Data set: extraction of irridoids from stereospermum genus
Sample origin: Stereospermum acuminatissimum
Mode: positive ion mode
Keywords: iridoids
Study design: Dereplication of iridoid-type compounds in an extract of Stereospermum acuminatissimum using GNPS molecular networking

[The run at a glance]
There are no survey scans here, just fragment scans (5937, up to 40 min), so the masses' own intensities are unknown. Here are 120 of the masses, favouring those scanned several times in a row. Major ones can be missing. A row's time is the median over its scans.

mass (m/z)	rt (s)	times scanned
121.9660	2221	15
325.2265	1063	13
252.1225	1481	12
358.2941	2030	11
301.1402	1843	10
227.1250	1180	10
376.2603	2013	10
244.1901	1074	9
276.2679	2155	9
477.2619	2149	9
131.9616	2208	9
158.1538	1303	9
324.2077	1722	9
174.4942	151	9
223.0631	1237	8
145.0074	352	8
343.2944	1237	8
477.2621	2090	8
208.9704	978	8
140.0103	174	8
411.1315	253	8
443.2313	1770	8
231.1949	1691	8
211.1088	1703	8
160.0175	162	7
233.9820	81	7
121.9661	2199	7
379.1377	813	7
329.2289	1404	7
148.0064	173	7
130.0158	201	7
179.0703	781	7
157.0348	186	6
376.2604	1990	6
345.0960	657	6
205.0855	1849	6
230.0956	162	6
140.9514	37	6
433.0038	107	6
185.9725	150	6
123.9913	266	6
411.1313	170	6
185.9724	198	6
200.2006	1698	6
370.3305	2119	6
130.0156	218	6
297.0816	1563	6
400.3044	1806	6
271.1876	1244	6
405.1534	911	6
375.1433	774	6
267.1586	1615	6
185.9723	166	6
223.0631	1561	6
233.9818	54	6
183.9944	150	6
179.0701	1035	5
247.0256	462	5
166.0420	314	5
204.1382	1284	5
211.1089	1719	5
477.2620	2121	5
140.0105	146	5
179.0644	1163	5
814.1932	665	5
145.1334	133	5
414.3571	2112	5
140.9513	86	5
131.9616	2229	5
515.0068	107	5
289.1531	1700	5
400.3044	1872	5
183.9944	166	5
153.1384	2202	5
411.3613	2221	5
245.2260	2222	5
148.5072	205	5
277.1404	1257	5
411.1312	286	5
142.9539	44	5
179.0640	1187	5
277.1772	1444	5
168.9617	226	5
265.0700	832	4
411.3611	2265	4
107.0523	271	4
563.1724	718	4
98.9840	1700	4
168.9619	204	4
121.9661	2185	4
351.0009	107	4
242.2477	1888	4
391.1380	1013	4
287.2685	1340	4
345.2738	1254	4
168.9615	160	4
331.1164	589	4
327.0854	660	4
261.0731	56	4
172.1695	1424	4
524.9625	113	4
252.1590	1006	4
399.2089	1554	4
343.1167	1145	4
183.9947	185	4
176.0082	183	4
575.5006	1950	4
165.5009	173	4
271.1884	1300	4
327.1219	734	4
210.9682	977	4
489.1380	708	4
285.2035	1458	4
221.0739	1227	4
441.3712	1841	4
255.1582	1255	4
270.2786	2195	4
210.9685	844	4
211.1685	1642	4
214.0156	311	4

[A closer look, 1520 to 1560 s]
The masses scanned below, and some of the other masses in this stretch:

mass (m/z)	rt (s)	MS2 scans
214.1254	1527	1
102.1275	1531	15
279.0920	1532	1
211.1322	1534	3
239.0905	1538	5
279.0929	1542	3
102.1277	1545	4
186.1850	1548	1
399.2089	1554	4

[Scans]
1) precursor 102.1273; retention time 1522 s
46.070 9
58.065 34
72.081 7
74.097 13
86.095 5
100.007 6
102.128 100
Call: Likely Triethylamine, CCN(CC)CC (C6H15N, [M+H]+). Class: Organonitrogen compounds. A better scan would help confirm this.
Ranked candidates for C6H15N [M+H]+: Triethylamine, CCN(CC)CC: 0.78; none of these: 0.22
Fragment ions: m/z 58.065 C3H8N+; m/z 72.081 C4H10N+; m/z 74.097 C4H12N+; m/z 102.128 C6H16N+ precursor

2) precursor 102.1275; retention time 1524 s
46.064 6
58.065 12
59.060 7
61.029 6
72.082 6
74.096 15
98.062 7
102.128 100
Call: Likely Triethylamine, CCN(CC)CC (C6H15N, [M+H]+). Class: Organonitrogen compounds. A better scan would help confirm this.
Ranked candidates for C6H15N [M+H]+: Triethylamine, CCN(CC)CC: 0.76; none of these: 0.24
Fragment ions: m/z 46.064 C2H8N+; m/z 58.065 C3H8N+; m/z 74.096 C4H12N+; m/z 102.128 C6H16N+ precursor

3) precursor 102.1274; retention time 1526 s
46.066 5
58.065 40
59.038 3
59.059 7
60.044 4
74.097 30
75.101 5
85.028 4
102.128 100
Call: Tentatively Triethylamine, CCN(CC)CC or a related isomer (C6H15N, [M+H]+). Class: Organonitrogen compounds.
Ranked candidates for C6H15N [M+H]+: Triethylamine, CCN(CC)CC: 0.48; none of these: 0.52
Fragment ions: m/z 46.066 C2H8N+; m/z 58.065 C3H8N+; m/z 74.097 C4H12N+; m/z 102.128 C6H16N+ precursor

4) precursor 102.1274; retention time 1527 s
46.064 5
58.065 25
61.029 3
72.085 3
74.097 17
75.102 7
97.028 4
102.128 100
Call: Likely Triethylamine, CCN(CC)CC (C6H15N, [M+H]+). Class: Organonitrogen compounds. A better scan would help confirm this.
Ranked candidates for C6H15N [M+H]+: Triethylamine, CCN(CC)CC: 0.76; none of these: 0.24
Fragment ions: m/z 46.064 C2H8N+; m/z 58.065 C3H8N+; m/z 74.097 C4H12N+; m/z 102.128 C6H16N+ precursor

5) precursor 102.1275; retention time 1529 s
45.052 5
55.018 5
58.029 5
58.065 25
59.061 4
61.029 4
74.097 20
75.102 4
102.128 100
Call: Likely Triethylamine, CCN(CC)CC (C6H15N, [M+H]+). Class: Organonitrogen compounds. A better scan would help confirm this.
Ranked candidates for C6H15N [M+H]+: Triethylamine, CCN(CC)CC: 0.76; none of these: 0.24
Fragment ions: m/z 58.065 C3H8N+; m/z 74.097 C4H12N+; m/z 102.128 C6H16N+ precursor

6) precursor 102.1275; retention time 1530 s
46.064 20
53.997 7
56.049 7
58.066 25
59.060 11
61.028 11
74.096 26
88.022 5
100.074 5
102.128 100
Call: Ion C6H16N+, likely [M+H]+ of C6H15N; structure open. Class: Organonitrogen compounds.
Ranked candidates for C6H15N [M+H]+: Triethylamine, CCN(CC)CC: 0.47; none of these: 0.53
Fragment ions: m/z 46.064 C2H8N+; m/z 58.066 C3H8N+; m/z 74.096 C4H12N+; m/z 102.128 C6H16N+ precursor

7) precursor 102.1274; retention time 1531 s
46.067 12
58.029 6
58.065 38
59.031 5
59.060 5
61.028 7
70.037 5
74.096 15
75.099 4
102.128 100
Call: Ion C6H16N+, likely [M+H]+ of C6H15N; structure open. A better scan would help confirm this.
Ranked candidates for C6H15N [M+H]+: Triethylamine, CCN(CC)CC: 0.27; hexylamine, CCCCCCN: 0.25; 1,3-Dimethylbutylamine, CC(C)CC(C)N: 0.07; none of these: 0.41
Fragment ions: m/z 58.065 C3H8N+; m/z 74.096 C4H12N+; m/z 102.128 C6H16N+ precursor

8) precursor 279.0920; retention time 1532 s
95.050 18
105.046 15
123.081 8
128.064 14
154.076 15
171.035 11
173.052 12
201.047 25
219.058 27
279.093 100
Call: Ion formula C18H16OP+; adduct and structure open.

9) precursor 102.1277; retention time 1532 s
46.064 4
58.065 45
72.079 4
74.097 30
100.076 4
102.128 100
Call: Ion C6H16N+, likely [M+H]+ of C6H15N; structure open. Class: Organonitrogen compounds.
Ranked candidates for C6H15N [M+H]+: Triethylamine, CCN(CC)CC: 0.44; none of these: 0.56
Fragment ions: m/z 58.065 C3H8N+; m/z 74.097 C4H12N+; m/z 102.128 C6H16N+ precursor

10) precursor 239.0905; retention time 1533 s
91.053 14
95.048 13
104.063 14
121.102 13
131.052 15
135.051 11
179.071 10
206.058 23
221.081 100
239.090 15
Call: Ion formula C12H15O5+; adduct and structure open.
Fragment ions: m/z 104.063 C8H8+•; m/z 121.102 C9H13+; m/z 179.071 C10H11O3+; m/z 206.058 C11H10O4+•; m/z 221.081 C12H13O4+; m/z 239.090 C12H15O5+ precursor

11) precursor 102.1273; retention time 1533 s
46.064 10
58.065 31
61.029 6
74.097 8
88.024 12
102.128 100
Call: Ion C6H16N+, likely [M+H]+ of C6H15N; structure open. Class: Organonitrogen compounds.
Ranked candidates for C6H15N [M+H]+: Triethylamine, CCN(CC)CC: 0.30; hexylamine, CCCCCCN: 0.27; 1,3-Dimethylbutylamine, CC(C)CC(C)N: 0.08; none of these: 0.35
Fragment ions: m/z 46.064 C2H8N+; m/z 58.065 C3H8N+; m/z 74.097 C4H12N+; m/z 102.128 C6H16N+ precursor

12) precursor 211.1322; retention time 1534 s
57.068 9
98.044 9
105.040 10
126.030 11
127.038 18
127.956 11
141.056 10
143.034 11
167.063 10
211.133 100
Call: Ion formula C12H19O3+; adduct and structure open.

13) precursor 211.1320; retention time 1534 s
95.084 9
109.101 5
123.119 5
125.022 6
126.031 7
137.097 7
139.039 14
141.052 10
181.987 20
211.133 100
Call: Best ion formula, uncertain: C12H19O3+.

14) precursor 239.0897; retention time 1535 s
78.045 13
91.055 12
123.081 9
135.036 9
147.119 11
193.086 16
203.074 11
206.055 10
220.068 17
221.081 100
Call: Ion formula C12H15O5+; adduct and structure open. A better scan would help confirm this.
Fragment ions: m/z 91.055 C7H7+; m/z 123.081 C8H11O+; m/z 193.086 C11H13O3+; m/z 221.081 C12H13O4+

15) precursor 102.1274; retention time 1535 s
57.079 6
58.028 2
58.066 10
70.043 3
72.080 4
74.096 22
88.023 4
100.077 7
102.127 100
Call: Tentatively Triethylamine, CCN(CC)CC (C6H15N, [M+H]+). Class: Organonitrogen compounds. A better scan would help confirm this.
Ranked candidates for C6H15N [M+H]+: Triethylamine, CCN(CC)CC: 0.63; none of these: 0.37
Fragment ions: m/z 58.066 C3H8N+; m/z 72.080 C4H10N+; m/z 74.096 C4H12N+; m/z 102.127 C6H16N+ precursor

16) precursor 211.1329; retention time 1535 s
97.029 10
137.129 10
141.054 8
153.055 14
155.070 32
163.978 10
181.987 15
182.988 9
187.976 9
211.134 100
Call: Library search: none. No formula scored well. By mass alone: 153.055 C8H9O3+, 97.029 C5H5O2+.

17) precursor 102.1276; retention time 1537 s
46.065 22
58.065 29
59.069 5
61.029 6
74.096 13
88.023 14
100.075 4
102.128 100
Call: Ion C6H16N+, likely [M+H]+ of C6H15N; structure open. Class: Organonitrogen compounds.
Ranked candidates for C6H15N [M+H]+: Triethylamine, CCN(CC)CC: 0.39; none of these: 0.61
Fragment ions: m/z 46.065 C2H8N+; m/z 58.065 C3H8N+; m/z 74.096 C4H12N+; m/z 102.128 C6H16N+ precursor

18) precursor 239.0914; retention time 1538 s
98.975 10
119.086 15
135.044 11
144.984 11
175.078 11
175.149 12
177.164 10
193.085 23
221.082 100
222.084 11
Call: Ion formula C12H15O5+; adduct and structure open.
Fragment ions: m/z 119.086 C9H11+; m/z 135.044 C8H7O2+; m/z 193.085 C11H13O3+; m/z 221.082 C12H13O4+

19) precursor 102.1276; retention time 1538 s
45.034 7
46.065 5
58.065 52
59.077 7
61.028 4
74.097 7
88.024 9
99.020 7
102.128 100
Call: Ion C6H16N+, likely [M+H]+ of C6H15N; structure open. Class: Organonitrogen compounds.
Ranked candidates for C6H15N [M+H]+: Triethylamine, CCN(CC)CC: 0.38; none of these: 0.62
Fragment ions: m/z 46.065 C2H8N+; m/z 58.065 C3H8N+; m/z 74.097 C4H12N+; m/z 102.128 C6H16N+ precursor

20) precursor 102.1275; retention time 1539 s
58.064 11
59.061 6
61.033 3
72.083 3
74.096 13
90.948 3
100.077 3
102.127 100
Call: Tentatively Triethylamine, CCN(CC)CC (C6H15N, [M+H]+). Class: Organonitrogen compounds. A better scan would help confirm this.
Ranked candidates for C6H15N [M+H]+: Triethylamine, CCN(CC)CC: 0.63; none of these: 0.37
Fragment ions: m/z 58.064 C3H8N+; m/z 74.096 C4H12N+; m/z 102.127 C6H16N+ precursor

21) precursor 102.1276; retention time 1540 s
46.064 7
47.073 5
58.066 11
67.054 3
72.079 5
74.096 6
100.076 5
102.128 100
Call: Ion formula C6H16N+; adduct and structure open. A better scan would help confirm this.

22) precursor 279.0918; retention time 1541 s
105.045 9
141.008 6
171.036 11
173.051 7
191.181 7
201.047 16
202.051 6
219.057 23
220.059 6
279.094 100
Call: Best ion formula, uncertain: C18H16OP+.

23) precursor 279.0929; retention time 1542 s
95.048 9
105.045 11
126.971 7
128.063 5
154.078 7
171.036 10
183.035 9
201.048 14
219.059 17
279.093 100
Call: Ion formula C18H16OP+; adduct and structure open.

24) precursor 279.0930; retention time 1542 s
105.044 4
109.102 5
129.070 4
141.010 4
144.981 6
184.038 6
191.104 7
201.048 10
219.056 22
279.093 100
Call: Best ion formula, uncertain: C18H16OP+.

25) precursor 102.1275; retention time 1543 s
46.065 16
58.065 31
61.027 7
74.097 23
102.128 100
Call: Tentatively Triethylamine, CCN(CC)CC or a related isomer (C6H15N, [M+H]+). Class: Organonitrogen compounds.
Ranked candidates for C6H15N [M+H]+: Triethylamine, CCN(CC)CC: 0.48; none of these: 0.52
Fragment ions: m/z 46.065 C2H8N+; m/z 58.065 C3H8N+; m/z 74.097 C4H12N+; m/z 102.128 C6H16N+ precursor

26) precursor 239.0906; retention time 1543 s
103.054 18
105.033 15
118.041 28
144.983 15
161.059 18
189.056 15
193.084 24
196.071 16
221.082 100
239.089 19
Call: Ion formula C12H15O5+; adduct and structure open.

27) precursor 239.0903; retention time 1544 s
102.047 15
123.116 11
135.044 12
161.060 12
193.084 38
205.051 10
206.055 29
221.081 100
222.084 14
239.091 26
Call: Ion formula C12H15O5+; adduct and structure open.
Fragment ions: m/z 102.047 C8H6+•; m/z 135.044 C8H7O2+; m/z 161.060 C10H9O2+; m/z 221.081 C12H13O4+; m/z 239.091 C12H15O5+ precursor

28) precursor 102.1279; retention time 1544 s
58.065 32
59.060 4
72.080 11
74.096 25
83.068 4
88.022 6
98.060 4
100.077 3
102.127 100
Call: Ion C6H16N+, likely [M+H]+ of C6H15N; structure open. Class: Organonitrogen compounds.
Ranked candidates for C6H15N [M+H]+: Triethylamine, CCN(CC)CC: 0.47; none of these: 0.53
Fragment ions: m/z 58.065 C3H8N+; m/z 72.080 C4H10N+; m/z 74.096 C4H12N+; m/z 102.127 C6H16N+ precursor

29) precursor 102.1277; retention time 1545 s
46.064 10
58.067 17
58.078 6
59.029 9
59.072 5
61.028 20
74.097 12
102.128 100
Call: Ion C6H16N+, likely [M+H]+ of C6H15N; structure open.

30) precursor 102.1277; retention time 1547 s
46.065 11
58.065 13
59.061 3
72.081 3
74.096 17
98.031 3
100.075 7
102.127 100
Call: Tentatively Triethylamine, CCN(CC)CC or a related isomer (C6H15N, [M+H]+). Class: Organonitrogen compounds.
Ranked candidates for C6H15N [M+H]+: Triethylamine, CCN(CC)CC: 0.48; none of these: 0.52
Fragment ions: m/z 46.065 C2H8N+; m/z 58.065 C3H8N+; m/z 72.081 C4H10N+; m/z 74.096 C4H12N+; m/z 102.127 C6H16N+ precursor

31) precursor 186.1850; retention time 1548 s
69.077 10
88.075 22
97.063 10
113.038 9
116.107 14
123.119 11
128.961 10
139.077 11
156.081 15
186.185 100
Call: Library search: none. No formula scored well. By mass alone: 116.107 C6H14NO+, 88.075 C4H10NO+.

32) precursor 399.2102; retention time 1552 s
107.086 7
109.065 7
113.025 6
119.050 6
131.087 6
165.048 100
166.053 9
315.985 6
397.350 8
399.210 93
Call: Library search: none. No formula scored well. By mass alone: 109.065 C7H9O+, 107.086 C8H11+.

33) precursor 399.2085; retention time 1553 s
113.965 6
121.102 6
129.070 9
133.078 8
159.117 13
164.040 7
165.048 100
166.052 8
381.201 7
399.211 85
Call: Best ion formula, uncertain: C23H31N2O2S+.
Ranked candidates for C23H32N2O3S [M+H-H2O]+: Zanoterone, C#CC1(O)CCC2C3CCC4Cc5nn(S(C)(=O)=O)cc5CC4(C)C3CCC21C: 0.19; none of these: 0.81
Fragment ions: m/z 113.965 C3NO2S+; m/z 121.102 C9H13+; m/z 129.070 C10H9+; m/z 159.117 C12H15+; m/z 165.048 C8H9N2S+; m/z 399.211 C23H31N2O2S+ precursor

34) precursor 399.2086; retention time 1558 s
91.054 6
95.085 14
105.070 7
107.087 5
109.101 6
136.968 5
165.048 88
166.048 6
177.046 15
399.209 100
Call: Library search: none. No formula scored well. By mass alone: 109.101 C8H13+, 105.070 C8H9+, 95.085 C7H11+.

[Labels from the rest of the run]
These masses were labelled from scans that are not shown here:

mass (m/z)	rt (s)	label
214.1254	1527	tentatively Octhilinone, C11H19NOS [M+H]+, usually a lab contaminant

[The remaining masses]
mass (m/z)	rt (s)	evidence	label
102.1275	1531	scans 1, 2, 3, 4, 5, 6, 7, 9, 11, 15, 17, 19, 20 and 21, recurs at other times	likely Triethylamine, C6H15N [M+H]+, usually a lab contaminant (perhaps background, or a peak's tail)
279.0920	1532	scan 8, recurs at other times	probably C18H16OP+ (perhaps background, or a peak's tail)
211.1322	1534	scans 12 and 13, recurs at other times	probably C12H19O3+ (perhaps background, or a peak's tail)
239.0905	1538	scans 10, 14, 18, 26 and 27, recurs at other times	C12H15O5+ (perhaps background, or a peak's tail)
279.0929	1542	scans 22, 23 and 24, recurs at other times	tentatively C18H16OP+ (perhaps background, or a peak's tail)
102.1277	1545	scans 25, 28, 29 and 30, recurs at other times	tentatively Triethylamine or an isomer, C6H15N [M+H]+, usually a lab contaminant (perhaps background, or a peak's tail)
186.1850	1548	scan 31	unassigned
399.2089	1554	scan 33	tentatively C23H31N2O2S+